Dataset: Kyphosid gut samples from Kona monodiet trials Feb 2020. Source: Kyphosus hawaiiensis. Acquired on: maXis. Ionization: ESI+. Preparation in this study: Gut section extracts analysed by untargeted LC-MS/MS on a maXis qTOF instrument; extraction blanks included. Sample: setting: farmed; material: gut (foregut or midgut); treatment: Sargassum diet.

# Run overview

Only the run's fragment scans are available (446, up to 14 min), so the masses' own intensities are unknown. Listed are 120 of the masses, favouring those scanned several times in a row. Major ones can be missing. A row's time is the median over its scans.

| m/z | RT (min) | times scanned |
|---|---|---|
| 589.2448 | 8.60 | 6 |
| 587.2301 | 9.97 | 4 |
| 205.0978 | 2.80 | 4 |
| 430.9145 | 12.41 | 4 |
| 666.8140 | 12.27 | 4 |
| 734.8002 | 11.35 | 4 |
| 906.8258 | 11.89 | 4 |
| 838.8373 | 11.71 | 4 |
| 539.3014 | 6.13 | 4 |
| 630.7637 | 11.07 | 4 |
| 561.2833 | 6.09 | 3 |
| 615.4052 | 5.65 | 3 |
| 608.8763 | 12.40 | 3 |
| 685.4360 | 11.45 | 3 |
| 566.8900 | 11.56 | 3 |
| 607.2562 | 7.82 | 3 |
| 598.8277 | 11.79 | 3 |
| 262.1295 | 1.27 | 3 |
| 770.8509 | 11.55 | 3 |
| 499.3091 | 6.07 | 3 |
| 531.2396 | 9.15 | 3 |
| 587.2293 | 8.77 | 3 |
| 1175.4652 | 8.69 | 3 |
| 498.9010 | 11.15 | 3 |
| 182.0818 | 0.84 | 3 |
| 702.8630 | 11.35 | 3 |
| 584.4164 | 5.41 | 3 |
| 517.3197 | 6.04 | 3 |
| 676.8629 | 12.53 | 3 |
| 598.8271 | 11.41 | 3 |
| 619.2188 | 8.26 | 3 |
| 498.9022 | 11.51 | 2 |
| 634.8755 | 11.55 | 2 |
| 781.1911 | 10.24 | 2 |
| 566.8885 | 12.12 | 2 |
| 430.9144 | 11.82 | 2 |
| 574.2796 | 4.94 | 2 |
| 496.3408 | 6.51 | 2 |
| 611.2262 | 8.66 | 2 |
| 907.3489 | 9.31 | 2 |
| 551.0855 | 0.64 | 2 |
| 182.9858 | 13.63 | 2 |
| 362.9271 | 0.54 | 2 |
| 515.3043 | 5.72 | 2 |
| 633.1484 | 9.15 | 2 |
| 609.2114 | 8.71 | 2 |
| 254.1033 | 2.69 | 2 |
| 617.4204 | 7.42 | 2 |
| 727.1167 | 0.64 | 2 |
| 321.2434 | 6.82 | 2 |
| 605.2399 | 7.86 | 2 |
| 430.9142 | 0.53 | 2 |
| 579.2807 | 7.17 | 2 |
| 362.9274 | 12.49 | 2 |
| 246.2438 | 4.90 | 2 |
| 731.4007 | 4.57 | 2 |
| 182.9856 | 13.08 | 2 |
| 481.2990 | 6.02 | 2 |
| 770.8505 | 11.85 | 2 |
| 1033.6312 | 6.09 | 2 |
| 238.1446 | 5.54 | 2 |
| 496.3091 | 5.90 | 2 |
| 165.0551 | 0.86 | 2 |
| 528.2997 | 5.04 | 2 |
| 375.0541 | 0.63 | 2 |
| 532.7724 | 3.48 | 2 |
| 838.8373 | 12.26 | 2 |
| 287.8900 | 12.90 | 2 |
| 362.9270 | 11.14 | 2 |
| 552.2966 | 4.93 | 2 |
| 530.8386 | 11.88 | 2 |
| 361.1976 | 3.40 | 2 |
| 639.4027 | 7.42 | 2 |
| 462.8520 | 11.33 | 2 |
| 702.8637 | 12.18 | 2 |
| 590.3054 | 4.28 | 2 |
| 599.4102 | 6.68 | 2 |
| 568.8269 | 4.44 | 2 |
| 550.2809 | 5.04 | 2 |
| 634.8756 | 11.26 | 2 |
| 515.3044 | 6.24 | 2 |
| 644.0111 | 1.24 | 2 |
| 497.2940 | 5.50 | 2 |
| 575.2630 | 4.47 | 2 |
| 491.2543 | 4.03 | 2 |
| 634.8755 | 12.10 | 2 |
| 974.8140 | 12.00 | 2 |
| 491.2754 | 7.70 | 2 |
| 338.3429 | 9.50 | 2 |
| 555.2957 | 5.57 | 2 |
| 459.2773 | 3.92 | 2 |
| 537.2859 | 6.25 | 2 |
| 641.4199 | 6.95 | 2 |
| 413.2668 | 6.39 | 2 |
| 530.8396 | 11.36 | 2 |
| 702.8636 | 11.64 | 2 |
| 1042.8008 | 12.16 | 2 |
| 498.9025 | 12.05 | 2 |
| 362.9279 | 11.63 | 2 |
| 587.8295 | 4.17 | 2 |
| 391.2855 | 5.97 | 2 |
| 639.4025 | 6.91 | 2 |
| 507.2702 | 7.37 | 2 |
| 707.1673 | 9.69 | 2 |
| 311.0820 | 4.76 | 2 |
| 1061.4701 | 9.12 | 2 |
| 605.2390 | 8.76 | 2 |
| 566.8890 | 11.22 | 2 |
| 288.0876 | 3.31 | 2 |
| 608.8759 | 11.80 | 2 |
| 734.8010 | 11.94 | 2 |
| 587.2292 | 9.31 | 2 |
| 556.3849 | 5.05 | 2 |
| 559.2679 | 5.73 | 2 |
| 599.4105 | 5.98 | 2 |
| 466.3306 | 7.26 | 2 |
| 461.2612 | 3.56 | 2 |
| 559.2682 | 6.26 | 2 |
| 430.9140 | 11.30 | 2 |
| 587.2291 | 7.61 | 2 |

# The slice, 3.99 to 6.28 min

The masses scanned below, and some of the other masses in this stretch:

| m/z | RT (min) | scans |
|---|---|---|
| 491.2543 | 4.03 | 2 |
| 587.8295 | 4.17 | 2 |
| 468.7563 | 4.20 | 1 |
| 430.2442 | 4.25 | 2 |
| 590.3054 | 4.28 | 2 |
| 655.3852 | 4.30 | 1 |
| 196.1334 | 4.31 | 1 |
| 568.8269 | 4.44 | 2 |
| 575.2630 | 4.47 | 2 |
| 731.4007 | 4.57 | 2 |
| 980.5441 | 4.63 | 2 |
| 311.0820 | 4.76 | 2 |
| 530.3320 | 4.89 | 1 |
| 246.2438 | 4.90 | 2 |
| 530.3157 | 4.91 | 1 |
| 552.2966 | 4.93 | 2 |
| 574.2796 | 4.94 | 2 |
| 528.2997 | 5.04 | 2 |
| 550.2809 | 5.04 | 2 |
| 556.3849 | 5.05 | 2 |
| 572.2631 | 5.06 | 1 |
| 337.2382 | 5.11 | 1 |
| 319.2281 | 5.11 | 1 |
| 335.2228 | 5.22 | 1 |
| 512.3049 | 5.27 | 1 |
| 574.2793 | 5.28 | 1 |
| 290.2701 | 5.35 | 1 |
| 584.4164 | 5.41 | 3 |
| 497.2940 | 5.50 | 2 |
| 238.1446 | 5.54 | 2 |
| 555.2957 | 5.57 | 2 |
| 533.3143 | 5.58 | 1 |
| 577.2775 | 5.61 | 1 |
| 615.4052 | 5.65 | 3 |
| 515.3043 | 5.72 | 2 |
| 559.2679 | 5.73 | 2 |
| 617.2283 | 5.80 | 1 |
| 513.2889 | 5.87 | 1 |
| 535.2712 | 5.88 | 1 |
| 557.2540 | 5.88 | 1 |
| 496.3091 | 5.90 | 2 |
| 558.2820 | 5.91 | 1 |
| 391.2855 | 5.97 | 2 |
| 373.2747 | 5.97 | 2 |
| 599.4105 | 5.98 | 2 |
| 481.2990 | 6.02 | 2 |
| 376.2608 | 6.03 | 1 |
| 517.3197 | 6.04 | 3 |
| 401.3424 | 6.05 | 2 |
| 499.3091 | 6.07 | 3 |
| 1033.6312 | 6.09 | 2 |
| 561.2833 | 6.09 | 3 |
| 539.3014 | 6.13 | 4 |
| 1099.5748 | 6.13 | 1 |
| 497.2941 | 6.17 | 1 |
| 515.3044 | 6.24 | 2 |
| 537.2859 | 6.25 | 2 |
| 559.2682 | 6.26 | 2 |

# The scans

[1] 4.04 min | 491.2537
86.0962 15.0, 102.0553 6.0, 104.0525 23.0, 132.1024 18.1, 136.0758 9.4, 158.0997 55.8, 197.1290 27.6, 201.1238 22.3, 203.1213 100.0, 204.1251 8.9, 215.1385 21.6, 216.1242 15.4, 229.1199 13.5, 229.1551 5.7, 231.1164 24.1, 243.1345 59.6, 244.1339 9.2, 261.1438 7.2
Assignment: Likely formula C21H38N4O7S ([M+H]+, ion C21H39N4O7S+). Likely class: Carboxylic acids and derivatives.
Peak assignments:
  261.1438: C11H21N2O5+
  244.1339: C15H18NO2+
  243.1345: C11H19N2O4+
  229.1551: C11H21N2O3+
  229.1199: C13H15N3O+•
  216.1242: C10H18NO4+
  215.1385: C10H19N2O3+
  203.1213: C9H19N2OS+
  201.1238: C9H17N2O3+
  197.1290: C10H17N2O2+
  158.0997: C8H16NS+
  136.0758: C8H10NO+
  132.1024: C6H14NO2+
  104.0525: C4H10NS+
  102.0553: C4H8NO2+
  86.0962: C5H12N+

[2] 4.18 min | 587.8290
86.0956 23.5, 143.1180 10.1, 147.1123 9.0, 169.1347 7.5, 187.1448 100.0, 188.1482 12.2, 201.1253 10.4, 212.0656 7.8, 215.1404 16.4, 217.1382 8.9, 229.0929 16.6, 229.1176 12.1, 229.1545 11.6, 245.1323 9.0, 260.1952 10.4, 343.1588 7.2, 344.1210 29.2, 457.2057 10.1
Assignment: By mass alone: 147.1123 C6H15N2O2+, 143.1180 C7H15N2O+, 86.0956 C5H12N+. No confident formula. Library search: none.

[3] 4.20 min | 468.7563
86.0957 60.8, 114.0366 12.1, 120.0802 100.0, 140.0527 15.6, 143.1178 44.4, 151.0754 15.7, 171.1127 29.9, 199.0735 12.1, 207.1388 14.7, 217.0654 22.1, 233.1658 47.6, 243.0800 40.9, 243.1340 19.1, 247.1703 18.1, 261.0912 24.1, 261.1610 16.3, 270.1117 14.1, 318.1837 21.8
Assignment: By mass alone: 120.0802 C8H10N+, 86.0957 C5H12N+. No confident formula. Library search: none.

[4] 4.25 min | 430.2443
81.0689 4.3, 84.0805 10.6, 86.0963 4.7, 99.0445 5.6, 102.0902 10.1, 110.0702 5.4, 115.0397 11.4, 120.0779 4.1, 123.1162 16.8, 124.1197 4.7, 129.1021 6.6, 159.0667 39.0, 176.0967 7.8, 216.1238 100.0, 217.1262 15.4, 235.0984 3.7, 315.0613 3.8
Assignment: [M+H]+ of C21H35NO8, probably COC(=O)CCC(=O)OCCN1C(C)(C)CC(OC(=O)CCC(=O)OC)CC1(C)C.
Peak assignments:
  216.1238: C10H18NO4+
  159.0667: C10H9NO+•
  123.1162: C9H15+
  115.0397: C5H7O3+
  99.0445: C5H7O2+
  86.0963: C5H12N+
  84.0805: C5H10N+ tetrahydropyridinium (piperidine type)
  81.0689: C6H9+
Candidates for C21H35NO8 [M+H]+, with the chance of each:
  COC(=O)CCC(=O)OCCN1C(C)(C)CC(OC(=O)CCC(=O)OC)CC1(C)C (77%)
  other (23%)

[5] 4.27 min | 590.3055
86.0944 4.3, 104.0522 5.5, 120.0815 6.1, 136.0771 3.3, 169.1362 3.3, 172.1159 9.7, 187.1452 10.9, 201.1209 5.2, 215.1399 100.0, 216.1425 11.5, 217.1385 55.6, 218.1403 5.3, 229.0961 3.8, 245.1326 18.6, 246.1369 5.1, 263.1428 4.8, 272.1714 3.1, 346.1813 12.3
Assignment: Ion formula probably C26H48N5O6S2+.
Peak assignments:
  215.1399: C10H19N2O3+
  172.1159: C9H18NS+
  120.0815: C8H10N+
  104.0522: C4H10NS+

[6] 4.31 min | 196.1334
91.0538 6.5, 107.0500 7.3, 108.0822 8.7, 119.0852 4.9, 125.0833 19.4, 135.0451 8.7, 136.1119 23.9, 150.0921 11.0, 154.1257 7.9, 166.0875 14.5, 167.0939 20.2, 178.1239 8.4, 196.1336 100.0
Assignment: Composition C11H18NO2+; not identified further.
Peak assignments:
  196.1336: C11H18NO2+ precursor
  167.0939: C9H13NO2+•
  150.0921: C9H12NO+ loss of C2H6O
  136.1119: C9H14N+ loss of C2H4O2
  119.0852: C9H11+ loss of C2H7NO2
  107.0500: C7H7O+ loss of C4H11NO
  91.0538: C7H7+

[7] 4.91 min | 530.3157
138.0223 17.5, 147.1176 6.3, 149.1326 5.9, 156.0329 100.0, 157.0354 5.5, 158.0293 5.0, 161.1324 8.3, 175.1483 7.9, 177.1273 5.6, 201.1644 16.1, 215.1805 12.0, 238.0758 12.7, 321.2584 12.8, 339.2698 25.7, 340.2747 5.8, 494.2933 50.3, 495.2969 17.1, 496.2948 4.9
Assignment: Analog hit: a known compound | CC(CCC(=O)NCC(C)(C)S(=O)(=O)O)C1CCC2C3C(O)CC4CC(O)CCC4(C)C3CCC12C | [M+H]+ | delta +1.9793 | +O -CH2. That gives C27H47NO7S ([M+H]+).
Peak assignments:
  494.2933: C27H44NO5S+ loss of 2 H2O
  321.2584: C24H33+
  215.1805: C16H23+
  201.1644: C15H21+
  177.1273: C12H17O+
  175.1483: C13H19+
  161.1324: C12H17+
  158.0293: C2H8NO7+
  156.0329: C3H10NO4S+
  149.1326: C11H17+
  147.1176: C11H15+

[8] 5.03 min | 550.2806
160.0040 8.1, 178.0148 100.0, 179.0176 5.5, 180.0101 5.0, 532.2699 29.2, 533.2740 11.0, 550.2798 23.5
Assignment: Likely formula C27H45NO7S ([M+Na]+, ion C27H45NNaO7S+). Likely class: Steroids and steroid derivatives.
Peak assignments:
  550.2798: C27H45NNaO7S+ precursor
  532.2699: C27H43NNaO6S+ loss of H2O
  180.0101: C8H6NO2S+
  178.0148: C3H9NNaO4S+
  160.0040: C3H7NNaO3S+
Candidates for C27H45NO7S [M+Na]+, with the chance of each:
  CC(CCC(=O)NC(CO)CS(=O)(=O)O)C1CCC2C3C(O)CC4CC(=O)CCC4(C)C3CCC12C (in silico) (14%)
  other (86%)

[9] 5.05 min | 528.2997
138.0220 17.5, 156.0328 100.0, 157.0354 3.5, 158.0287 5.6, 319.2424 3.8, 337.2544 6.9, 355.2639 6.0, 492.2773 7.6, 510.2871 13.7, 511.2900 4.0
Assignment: Appears at about the same time as scan 8, and together they fit one molecule, C27H45NO7S, as [M+Na]+ there and [M+H]+ here. So this ion is probably C27H46NO7S+.
Peak assignments:
  510.2871: C27H44NO6S+ loss of H2O
  492.2773: C27H42NO5S+ loss of 2 H2O
  355.2639: C24H35O2+
  158.0287: C2H8NO7+
  156.0328: C3H10NO4S+
  138.0220: C3H8NO3S+
Candidates for C27H45NO7S [M+H]+, with the chance of each:
  CC(CCC(=O)NC(CO)CS(=O)(=O)O)C1CCC2C3C(=O)CC4CC(O)CCC4(C)C3CCC12C (in silico) (20%)
  other (80%)

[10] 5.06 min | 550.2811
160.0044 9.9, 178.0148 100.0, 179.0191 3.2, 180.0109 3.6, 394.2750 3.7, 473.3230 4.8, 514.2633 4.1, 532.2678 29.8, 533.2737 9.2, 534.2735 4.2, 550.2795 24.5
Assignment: Likely formula C27H45NO7S ([M+Na]+, ion C27H45NNaO7S+). Likely class: Steroids and steroid derivatives.
Peak assignments:
  550.2795: C27H45NNaO7S+ precursor
  532.2678: C27H43NNaO6S+ loss of H2O
  178.0148: C3H9NNaO4S+
  160.0044: C3H7NNaO3S+
Candidates for C27H45NO7S [M+Na]+, with the chance of each:
  CC(CCC(=O)NC(CO)CS(=O)(=O)O)C1CCC2C3C(O)CC4CC(=O)CCC4(C)C3CCC12C (in silico) (14%)
  other (86%)

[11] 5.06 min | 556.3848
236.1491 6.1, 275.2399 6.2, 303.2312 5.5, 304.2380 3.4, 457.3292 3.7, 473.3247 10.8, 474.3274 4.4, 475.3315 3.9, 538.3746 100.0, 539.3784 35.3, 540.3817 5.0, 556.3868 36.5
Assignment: Ion formula probably C30H54NO8+.
Peak assignments:
  556.3868: C30H54NO8+ precursor
  538.3746: C30H52NO7+ loss of H2O
  473.3247: C29H45O5+
  303.2312: C20H31O2+
  236.1491: C10H22NO5+

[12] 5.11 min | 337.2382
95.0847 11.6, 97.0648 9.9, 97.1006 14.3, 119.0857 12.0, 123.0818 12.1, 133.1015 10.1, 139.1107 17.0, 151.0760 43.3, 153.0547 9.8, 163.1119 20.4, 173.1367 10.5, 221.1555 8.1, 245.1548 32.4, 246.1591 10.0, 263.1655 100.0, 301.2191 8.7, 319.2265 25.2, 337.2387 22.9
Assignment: Composition C20H33O4+; not identified further.
Peak assignments:
  337.2387: C20H33O4+ precursor
  319.2265: C20H31O3+ loss of H2O
  263.1655: C16H23O3+ loss of C4H10O
  163.1119: C11H15O+
  153.0547: C8H9O3+
  151.0760: C9H11O2+
  139.1107: C9H15O+
  133.1015: C10H13+
  119.0857: C9H11+
  97.1006: C7H13+
  97.0648: C6H9O+
  95.0847: C7H11+

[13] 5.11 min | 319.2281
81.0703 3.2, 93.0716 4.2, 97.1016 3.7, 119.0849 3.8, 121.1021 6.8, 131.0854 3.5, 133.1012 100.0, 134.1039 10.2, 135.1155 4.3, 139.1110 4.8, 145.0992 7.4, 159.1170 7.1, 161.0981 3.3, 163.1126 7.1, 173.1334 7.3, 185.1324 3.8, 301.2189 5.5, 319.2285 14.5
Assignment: Composition C20H31O3+; not identified further.
Peak assignments:
  319.2285: C20H31O3+ precursor
  173.1334: C13H17+
  159.1170: C12H15+
  139.1110: C9H15O+
  133.1012: C10H13+
  121.1021: C9H13+

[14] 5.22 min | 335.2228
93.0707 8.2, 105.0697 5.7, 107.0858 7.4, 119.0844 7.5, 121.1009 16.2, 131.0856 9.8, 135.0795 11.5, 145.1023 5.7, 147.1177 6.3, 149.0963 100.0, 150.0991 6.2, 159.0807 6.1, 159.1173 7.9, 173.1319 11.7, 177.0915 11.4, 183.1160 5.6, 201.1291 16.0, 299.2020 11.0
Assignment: Likely formula C20H30O4 ([M+H]+, ion C20H31O4+).
Peak assignments:
  299.2020: C20H27O2+ loss of 2 H2O
  183.1160: C14H15+
  177.0915: C11H13O2+
  173.1319: C13H17+
  159.1173: C12H15+
  159.0807: C11H11O+
  149.0963: C10H13O+
  147.1177: C11H15+
  135.0795: C9H11O+
  131.0856: C10H11+
  121.1009: C9H13+
  119.0844: C9H11+
  107.0858: C8H11+
  105.0697: C8H9+
  93.0707: C7H9+

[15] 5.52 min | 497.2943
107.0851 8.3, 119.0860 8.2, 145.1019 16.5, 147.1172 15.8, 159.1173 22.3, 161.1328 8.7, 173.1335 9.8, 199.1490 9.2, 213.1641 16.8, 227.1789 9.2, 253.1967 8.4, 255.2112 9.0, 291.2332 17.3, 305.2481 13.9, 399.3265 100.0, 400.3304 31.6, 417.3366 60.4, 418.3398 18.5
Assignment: [M+H-2H2O]+ of CARP toxin (C27H48O8S); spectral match. CC(CCCC(CO)COS(=O)(=O)O)C1CCC2C3C(O)CC4CC(O)CCC4(C)C3CC(O)C12C. Belongs to Lipids and lipid-like molecules > Steroids and steroid derivatives.
Peak assignments:
  417.3366: C27H45O3+ loss of SO3
  399.3265: C27H43O2+ loss of H2O4S
  305.2481: C20H33O2+
  255.2112: C19H27+
  253.1967: C16H29S+
  227.1789: C17H23+
  213.1641: C16H21+
  199.1490: C15H19+
  161.1328: C12H17+
  159.1173: C12H15+
  147.1172: C11H15+
  145.1019: C11H13+
  119.0860: C9H11+
  107.0851: C8H11+

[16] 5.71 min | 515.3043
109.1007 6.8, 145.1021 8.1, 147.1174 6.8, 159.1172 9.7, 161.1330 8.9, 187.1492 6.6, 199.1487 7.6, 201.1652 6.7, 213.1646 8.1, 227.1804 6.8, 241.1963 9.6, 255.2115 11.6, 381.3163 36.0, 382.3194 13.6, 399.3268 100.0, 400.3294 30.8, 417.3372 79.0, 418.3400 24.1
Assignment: Composition C27H47O7S+; not identified further. Likely class: Steroids and steroid derivatives.
Peak assignments:
  417.3372: C27H45O3+ loss of H2O4S
  399.3268: C24H47O2S+
  381.3163: C24H45OS+
  255.2115: C19H27+
  241.1963: C18H25+
  227.1804: C17H23+
  213.1646: C16H21+
  199.1487: C15H19+
  161.1330: C12H17+
  159.1172: C12H15+
  147.1174: C11H15+
  109.1007: C8H13+

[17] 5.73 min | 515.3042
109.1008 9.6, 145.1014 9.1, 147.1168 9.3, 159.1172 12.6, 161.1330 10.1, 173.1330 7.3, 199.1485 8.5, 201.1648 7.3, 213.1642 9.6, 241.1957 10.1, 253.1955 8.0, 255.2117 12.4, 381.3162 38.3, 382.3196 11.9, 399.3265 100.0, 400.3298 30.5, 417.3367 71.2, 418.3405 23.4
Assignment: Likely formula C27H46O7S ([M+H]+, ion C27H47O7S+). Likely class: Steroids and steroid derivatives.
Peak assignments:
  417.3367: C27H45O3+ loss of H2O4S
  399.3265: C24H47O2S+
  381.3162: C24H45OS+
  255.2117: C19H27+
  253.1955: C19H25+
  241.1957: C18H25+
  213.1642: C16H21+
  201.1648: C15H21+
  199.1485: C15H19+
  173.1330: C13H17+
  161.1330: C12H17+
  159.1172: C12H15+
  147.1168: C11H15+
  145.1014: C11H13+
  109.1008: C8H13+

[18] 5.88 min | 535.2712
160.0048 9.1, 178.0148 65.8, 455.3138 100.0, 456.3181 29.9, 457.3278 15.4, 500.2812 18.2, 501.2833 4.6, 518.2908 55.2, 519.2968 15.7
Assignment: Ion formula probably C27H44NaO7S+. This scan alone may not settle the call.

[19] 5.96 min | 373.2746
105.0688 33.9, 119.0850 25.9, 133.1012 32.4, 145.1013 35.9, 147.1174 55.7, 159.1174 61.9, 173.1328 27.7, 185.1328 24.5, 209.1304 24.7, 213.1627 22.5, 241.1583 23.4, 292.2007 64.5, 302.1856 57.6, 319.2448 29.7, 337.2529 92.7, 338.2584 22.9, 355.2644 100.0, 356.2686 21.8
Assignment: Composition C24H37O3+; not identified further.
Peak assignments:
  355.2644: C24H35O2+ loss of H2O
  337.2529: C24H33O+ loss of 2 H2O
  302.1856: C19H26O3+•
  241.1583: C17H21O+
  213.1627: C16H21+
  185.1328: C14H17+
  173.1328: C13H17+
  159.1174: C12H15+
  147.1174: C11H15+
  145.1013: C11H13+
  133.1012: C10H13+
  119.0850: C9H11+
  105.0688: C8H9+

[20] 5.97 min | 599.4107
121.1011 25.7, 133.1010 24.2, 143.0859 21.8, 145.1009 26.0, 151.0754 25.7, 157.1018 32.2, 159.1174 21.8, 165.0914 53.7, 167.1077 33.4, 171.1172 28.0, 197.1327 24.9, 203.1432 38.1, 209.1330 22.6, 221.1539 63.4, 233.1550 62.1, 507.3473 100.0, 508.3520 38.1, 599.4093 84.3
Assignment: Composition C40H55O4+; not identified further.
Peak assignments:
  599.4093: C40H55O4+ precursor
  507.3473: C33H47O4+ loss of C7H8
  221.1539: C14H21O2+
  209.1330: C16H17+
  203.1432: C14H19O+
  197.1327: C15H17+
  171.1172: C13H15+
  165.0914: C10H13O2+
  159.1174: C12H15+
  157.1018: C12H13+
  151.0754: C9H11O2+
  145.1009: C11H13+
  143.0859: C11H11+
  133.1010: C10H13+
  121.1011: C9H13+

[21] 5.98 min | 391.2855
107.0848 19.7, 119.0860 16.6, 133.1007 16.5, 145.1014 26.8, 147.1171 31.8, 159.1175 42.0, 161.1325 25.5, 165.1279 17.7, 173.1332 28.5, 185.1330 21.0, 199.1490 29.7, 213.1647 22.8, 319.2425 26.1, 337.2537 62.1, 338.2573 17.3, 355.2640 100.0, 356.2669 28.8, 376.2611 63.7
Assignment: Composition C24H39O4+; not identified further.
Peak assignments:
  376.2611: C23H36O4+•
  355.2640: C24H35O2+ loss of 2 H2O
  337.2537: C24H33O+ loss of 3 H2O
  319.2425: C24H31+
  213.1647: C16H21+
  199.1490: C15H19+
  185.1330: C14H17+
  173.1332: C13H17+
  165.1279: C11H17O+
  161.1325: C12H17+
  159.1175: C12H15+
  147.1171: C11H15+
  145.1014: C11H13+
  133.1007: C10H13+
  119.0860: C9H11+
  107.0848: C8H11+

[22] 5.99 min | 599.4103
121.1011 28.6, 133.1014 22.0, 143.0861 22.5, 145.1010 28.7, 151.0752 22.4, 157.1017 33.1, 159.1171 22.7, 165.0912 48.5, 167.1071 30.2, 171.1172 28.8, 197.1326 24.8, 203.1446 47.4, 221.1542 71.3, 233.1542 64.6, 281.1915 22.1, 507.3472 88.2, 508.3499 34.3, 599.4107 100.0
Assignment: Composition C40H55O4+; not identified further. Likely class: Prenol lipids.
Peak assignments:
  599.4107: C40H55O4+ precursor
  507.3472: C33H47O4+ loss of C7H8
  281.1915: C20H25O+
  233.1542: C15H21O2+
  221.1542: C14H21O2+
  197.1326: C15H17+
  171.1172: C13H15+
  167.1071: C10H15O2+
  165.0912: C10H13O2+
  159.1171: C12H15+
  157.1017: C12H13+
  151.0752: C9H11O2+
  145.1010: C11H13+
  143.0861: C11H11+
  133.1014: C10H13+
  121.1011: C9H13+

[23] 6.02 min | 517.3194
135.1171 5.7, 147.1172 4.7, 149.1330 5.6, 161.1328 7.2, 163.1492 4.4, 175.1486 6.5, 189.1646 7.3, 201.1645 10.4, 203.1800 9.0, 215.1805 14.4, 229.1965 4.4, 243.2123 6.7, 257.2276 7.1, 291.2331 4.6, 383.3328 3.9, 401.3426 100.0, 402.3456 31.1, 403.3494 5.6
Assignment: Likely formula C27H48O7S ([M+H]+, ion C27H49O7S+). Likely class: Steroids and steroid derivatives.
Peak assignments:
  401.3426: C24H49O2S+
  257.2276: C19H29+
  215.1805: C16H23+
  203.1800: C15H23+
  201.1645: C15H21+
  189.1646: C14H21+
  175.1486: C13H19+
  161.1328: C12H17+
  149.1330: C11H17+
  147.1172: C11H15+
  135.1171: C10H15+
Candidates for C27H48O7S [M+H]+, with the chance of each:
  CC(CO)CCCC(C)C1CCC2C3C(O)CC4C(O)C(OS(=O)(=O)O)CCC4(C)C3CCC12C (7%)
  CC(CCCC(CO)COS(=O)(=O)O)C1CCC2C3C(O)CC4CC(O)CCC4(C)C3CCC12C (in silico) (7%)
  CC(CCCC(C)C1CCC2C3C(O)CC4C(O)C(O)CCC4(C)C3CCC12C)COS(=O)(=O)O (5%)
  other (81%)

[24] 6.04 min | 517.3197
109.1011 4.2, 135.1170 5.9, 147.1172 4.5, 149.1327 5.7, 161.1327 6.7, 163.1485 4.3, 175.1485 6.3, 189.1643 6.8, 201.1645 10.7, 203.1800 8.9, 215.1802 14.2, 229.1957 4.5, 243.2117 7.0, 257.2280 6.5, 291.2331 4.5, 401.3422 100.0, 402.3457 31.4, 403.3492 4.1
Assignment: Likely formula C27H48O7S ([M+H]+, ion C27H49O7S+). Likely class: Steroids and steroid derivatives.
Peak assignments:
  401.3422: C24H49O2S+
  257.2280: C16H33S+
  243.2117: C18H27+
  229.1957: C17H25+
  215.1802: C16H23+
  203.1800: C15H23+
  201.1645: C15H21+
  189.1643: C14H21+
  175.1485: C13H19+
  163.1485: C12H19+
  161.1327: C12H17+
  149.1327: C11H17+
  147.1172: C11H15+
  135.1170: C10H15+
  109.1011: C8H13+
Candidates for C27H48O7S [M+H]+, with the chance of each:
  CC(CO)CCCC(C)C1CCC2C3C(O)CC4C(O)C(OS(=O)(=O)O)CCC4(C)C3CCC12C (7%)
  CC(CCCC(CO)COS(=O)(=O)O)C1CCC2C3C(O)CC4CC(O)CCC4(C)C3CCC12C (in silico) (7%)
  CC(CCCC(C)C1CCC2C3C(O)CC4C(O)C(O)CCC4(C)C3CCC12C)COS(=O)(=O)O (5%)
  other (81%)

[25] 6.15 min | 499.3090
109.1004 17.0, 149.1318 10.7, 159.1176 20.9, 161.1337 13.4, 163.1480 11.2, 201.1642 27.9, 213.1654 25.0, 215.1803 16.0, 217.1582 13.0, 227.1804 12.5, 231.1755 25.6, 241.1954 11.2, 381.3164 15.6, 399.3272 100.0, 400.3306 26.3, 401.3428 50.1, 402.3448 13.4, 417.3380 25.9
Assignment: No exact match. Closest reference: CARP toxin, CC(CCCC(CO)COS(=O)(=O)O)C1CCC2C3C(O)CC4CC(O)CCC4(C)C3CC(O)C12C ([M+H-H2O]+ 515.3037), shifted by -15.9949 (-O). Ion formula C27H47O6S+. The scaffold is a hypothesis.
Peak assignments:
  417.3380: C27H45O3+ loss of H2O3S
  401.3428: C27H45O2+ loss of H2O4S
  381.3164: C24H45OS+
  241.1954: C18H25+
  231.1755: C16H23O+
  227.1804: C17H23+
  215.1803: C16H23+
  201.1642: C15H21+
  163.1480: C12H19+
  159.1176: C12H15+
  149.1318: C11H17+
  109.1004: C8H13+

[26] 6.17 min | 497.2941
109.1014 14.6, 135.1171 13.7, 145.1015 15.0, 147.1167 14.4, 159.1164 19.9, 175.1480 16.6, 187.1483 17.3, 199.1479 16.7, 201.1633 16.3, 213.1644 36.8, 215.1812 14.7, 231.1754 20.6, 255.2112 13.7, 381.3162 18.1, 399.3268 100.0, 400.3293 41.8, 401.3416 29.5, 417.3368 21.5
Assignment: 5b-Cyprinol sulfate, CC(CCCC(CO)COS(=O)(=O)O)C1CCC2C3C(O)CC4CC(O)CCC4(C)C3CC(O)C12C or a close isomer (C27H48O8S, [M+H-2H2O]+). Likely class: Steroids and steroid derivatives.
Peak assignments:
  417.3368: C27H45O3+ loss of SO3
  401.3416: C27H45O2+ loss of O4S
  399.3268: C27H43O2+ loss of H2O4S
  381.3162: C24H45OS+
  255.2112: C19H27+
  231.1754: C16H23O+
  213.1644: C16H21+
  201.1633: C15H21+
  199.1479: C15H19+
  187.1483: C14H19+
  175.1480: C13H19+
  159.1164: C12H15+
  147.1167: C11H15+
  145.1015: C11H13+
  135.1171: C10H15+
  109.1014: C8H13+
Candidates for C27H48O8S [M+H-2H2O]+, with the chance of each:
  5b-Cyprinol sulfate, CC(CCCC(CO)COS(=O)(=O)O)C1CCC2C3C(O)CC4CC(O)CCC4(C)C3CC(O)C12C (28%)
  other (72%)

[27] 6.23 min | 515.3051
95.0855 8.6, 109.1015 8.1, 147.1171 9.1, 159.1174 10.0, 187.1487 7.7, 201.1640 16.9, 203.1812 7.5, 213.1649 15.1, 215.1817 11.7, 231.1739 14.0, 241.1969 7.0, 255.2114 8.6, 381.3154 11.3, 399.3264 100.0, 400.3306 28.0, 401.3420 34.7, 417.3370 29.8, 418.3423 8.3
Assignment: Elutes with scan 26, and the two masses fit one molecule, C27H48O8S, as [M+H-2H2O]+ there and [M+H-H2O]+ here. The ion is then C27H47O7S+.
Peak assignments:
  417.3370: C27H45O3+ loss of H2O4S
  399.3264: C24H47O2S+
  255.2114: C19H27+
  241.1969: C15H29S+
  231.1739: C16H23O+
  215.1817: C13H27S+
  213.1649: C16H21+
  201.1640: C15H21+
  187.1487: C14H19+
  159.1174: C12H15+
  147.1171: C11H15+
  109.1015: C8H13+
  95.0855: C7H11+

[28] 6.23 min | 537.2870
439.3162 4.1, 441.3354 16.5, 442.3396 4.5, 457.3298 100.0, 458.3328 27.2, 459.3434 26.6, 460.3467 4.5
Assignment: Likely formula C27H46O7S ([M+Na]+, ion C27H46NaO7S+).
Peak assignments:
  457.3298: C27H46NaO4+ loss of SO3
  441.3354: C27H46NaO3+ loss of O4S
  439.3162: C27H44NaO3+ loss of H2O4S

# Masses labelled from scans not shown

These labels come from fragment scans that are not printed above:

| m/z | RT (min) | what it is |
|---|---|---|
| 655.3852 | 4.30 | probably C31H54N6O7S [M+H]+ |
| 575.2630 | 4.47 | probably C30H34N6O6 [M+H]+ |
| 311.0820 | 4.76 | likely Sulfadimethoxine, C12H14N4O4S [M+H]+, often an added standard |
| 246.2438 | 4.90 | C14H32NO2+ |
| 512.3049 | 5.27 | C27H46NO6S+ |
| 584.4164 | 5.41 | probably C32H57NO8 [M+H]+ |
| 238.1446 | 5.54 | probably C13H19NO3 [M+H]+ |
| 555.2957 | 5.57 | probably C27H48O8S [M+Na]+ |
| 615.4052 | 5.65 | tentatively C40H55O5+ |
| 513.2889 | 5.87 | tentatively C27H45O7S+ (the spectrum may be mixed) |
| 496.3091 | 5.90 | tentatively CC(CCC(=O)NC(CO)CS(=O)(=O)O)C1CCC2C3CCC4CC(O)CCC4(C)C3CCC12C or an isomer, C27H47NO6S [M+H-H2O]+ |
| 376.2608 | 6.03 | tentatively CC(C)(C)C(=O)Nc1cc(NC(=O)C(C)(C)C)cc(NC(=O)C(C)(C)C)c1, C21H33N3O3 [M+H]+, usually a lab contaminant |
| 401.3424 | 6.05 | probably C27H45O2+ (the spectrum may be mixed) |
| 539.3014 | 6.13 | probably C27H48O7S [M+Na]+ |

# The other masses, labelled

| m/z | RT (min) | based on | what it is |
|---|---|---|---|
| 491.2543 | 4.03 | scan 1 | probably C21H38N4O7S [M+H]+ |
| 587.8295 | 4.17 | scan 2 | unknown |
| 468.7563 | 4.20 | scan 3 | unknown |
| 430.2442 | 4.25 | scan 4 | likely COC(=O)CCC(=O)OCCN1C(C)(C)CC(OC(=O)CCC(=O)OC)CC1(C)C, C21H35NO8 [M+H]+, usually a lab contaminant |
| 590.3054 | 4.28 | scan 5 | tentatively C26H48N5O6S2+ |
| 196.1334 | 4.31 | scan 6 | C11H18NO2+ |
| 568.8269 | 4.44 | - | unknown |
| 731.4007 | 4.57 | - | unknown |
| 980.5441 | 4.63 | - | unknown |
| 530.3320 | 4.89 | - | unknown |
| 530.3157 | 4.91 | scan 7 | probably C27H47NO7S [M+H]+ |
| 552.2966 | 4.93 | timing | probably [M+Na]+ of the molecule that gives 530.3157 (C27H47NO7S) |
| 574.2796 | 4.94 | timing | probably [M+2Na-H]+ of the molecule that gives 530.3157 (C27H47NO7S) |
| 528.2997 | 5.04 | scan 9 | probably C27H45NO7S [M+H]+ |
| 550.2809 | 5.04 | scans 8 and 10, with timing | probably [M+Na]+ of the molecule that gives 528.2997 (C27H45NO7S) |
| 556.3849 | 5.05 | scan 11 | tentatively C30H54NO8+ |
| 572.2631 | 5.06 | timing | probably [M+2Na-H]+ of the molecule that gives 528.2997 (C27H45NO7S) |
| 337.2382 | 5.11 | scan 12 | C20H33O4+ |
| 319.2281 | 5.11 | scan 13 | C20H31O3+ |
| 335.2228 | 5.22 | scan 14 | probably C20H30O4 [M+H]+ |
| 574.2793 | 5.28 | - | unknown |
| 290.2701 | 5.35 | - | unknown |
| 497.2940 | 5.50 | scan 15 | putatively CARP toxin, C27H48O8S [M+H-2H2O]+ |
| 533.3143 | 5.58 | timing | probably [M+H]+ of the molecule that gives 497.2940 (putatively CARP toxin) |
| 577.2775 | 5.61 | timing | probably [M+2Na-H]+ of the molecule that gives 555.2957 (C27H48O8S) |
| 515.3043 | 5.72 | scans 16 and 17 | probably C27H46O7S [M+H]+ |
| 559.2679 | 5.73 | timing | probably [M+2Na-H]+ of the molecule that gives 515.3043 (C27H46O7S) |
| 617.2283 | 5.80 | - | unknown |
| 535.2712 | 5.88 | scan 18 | tentatively C27H44NaO7S+ |
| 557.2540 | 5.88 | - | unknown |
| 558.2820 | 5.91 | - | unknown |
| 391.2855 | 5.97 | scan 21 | C24H39O4+ |
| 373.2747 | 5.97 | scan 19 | C24H37O3+ |
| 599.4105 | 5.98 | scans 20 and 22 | C40H55O4+ |
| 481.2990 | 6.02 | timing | probably [M+H-2H2O]+ of the molecule that gives 517.3197 (C27H48O7S) |
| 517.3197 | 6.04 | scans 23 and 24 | probably C27H48O7S [M+H]+ |
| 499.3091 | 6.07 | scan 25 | C27H47O6S+ |
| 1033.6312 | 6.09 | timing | probably [2M+H]+ of the molecule that gives 517.3197 (C27H48O7S) |
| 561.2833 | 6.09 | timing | probably [M+2Na-H]+ of the molecule that gives 517.3197 (C27H48O7S) |
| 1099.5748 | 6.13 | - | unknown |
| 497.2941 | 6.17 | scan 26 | 5b-Cyprinol sulfate or an isomer, C27H48O8S [M+H-2H2O]+ |
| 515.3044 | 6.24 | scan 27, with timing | probably [M+H-H2O]+ of the molecule that gives 497.2941 (5b-Cyprinol sulfate or an isomer) |
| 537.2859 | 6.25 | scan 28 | probably C27H46O7S [M+Na]+ |
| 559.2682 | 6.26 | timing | probably [M+2Na-H]+ of the molecule that gives 537.2859 (C27H46O7S) |

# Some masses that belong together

- At 4.91 min, 3 masses probably come from one molecule, C27H47NO7S: 530.3157 [M+H]+, 552.2966 [M+Na]+ and 574.2796 [M+2Na-H]+.
- At 5.04 min, 3 masses probably come from one molecule, C27H45NO7S: 528.2997 [M+H]+, 550.2809 [M+Na]+ and 572.2631 [M+2Na-H]+.
- At 5.50 min, 2 masses probably come from one molecule, putatively CARP toxin (C27H48O8S): 497.2940 [M+H-2H2O]+ and 533.3143 [M+H]+.
- At 5.57 min, 2 masses probably come from one molecule, C27H48O8S: 555.2957 [M+Na]+ and 577.2775 [M+2Na-H]+.
- At 5.72 min, 2 masses probably come from one molecule, C27H46O7S: 515.3043 [M+H]+ and 559.2679 [M+2Na-H]+.
- At 6.04 min, 4 masses probably come from one molecule, C27H48O7S: 517.3197 [M+H]+, 481.2990 [M+H-2H2O]+, 561.2833 [M+2Na-H]+ and 1033.6312 [2M+H]+.
- At 6.17 min, 2 masses probably come from one molecule, 5b-Cyprinol sulfate or an isomer (C27H48O8S): 497.2941 [M+H-2H2O]+ and 515.3044 [M+H-H2O]+.
- At 6.25 min, 2 masses probably come from one molecule, C27H46O7S: 537.2859 [M+Na]+ and 559.2682 [M+2Na-H]+.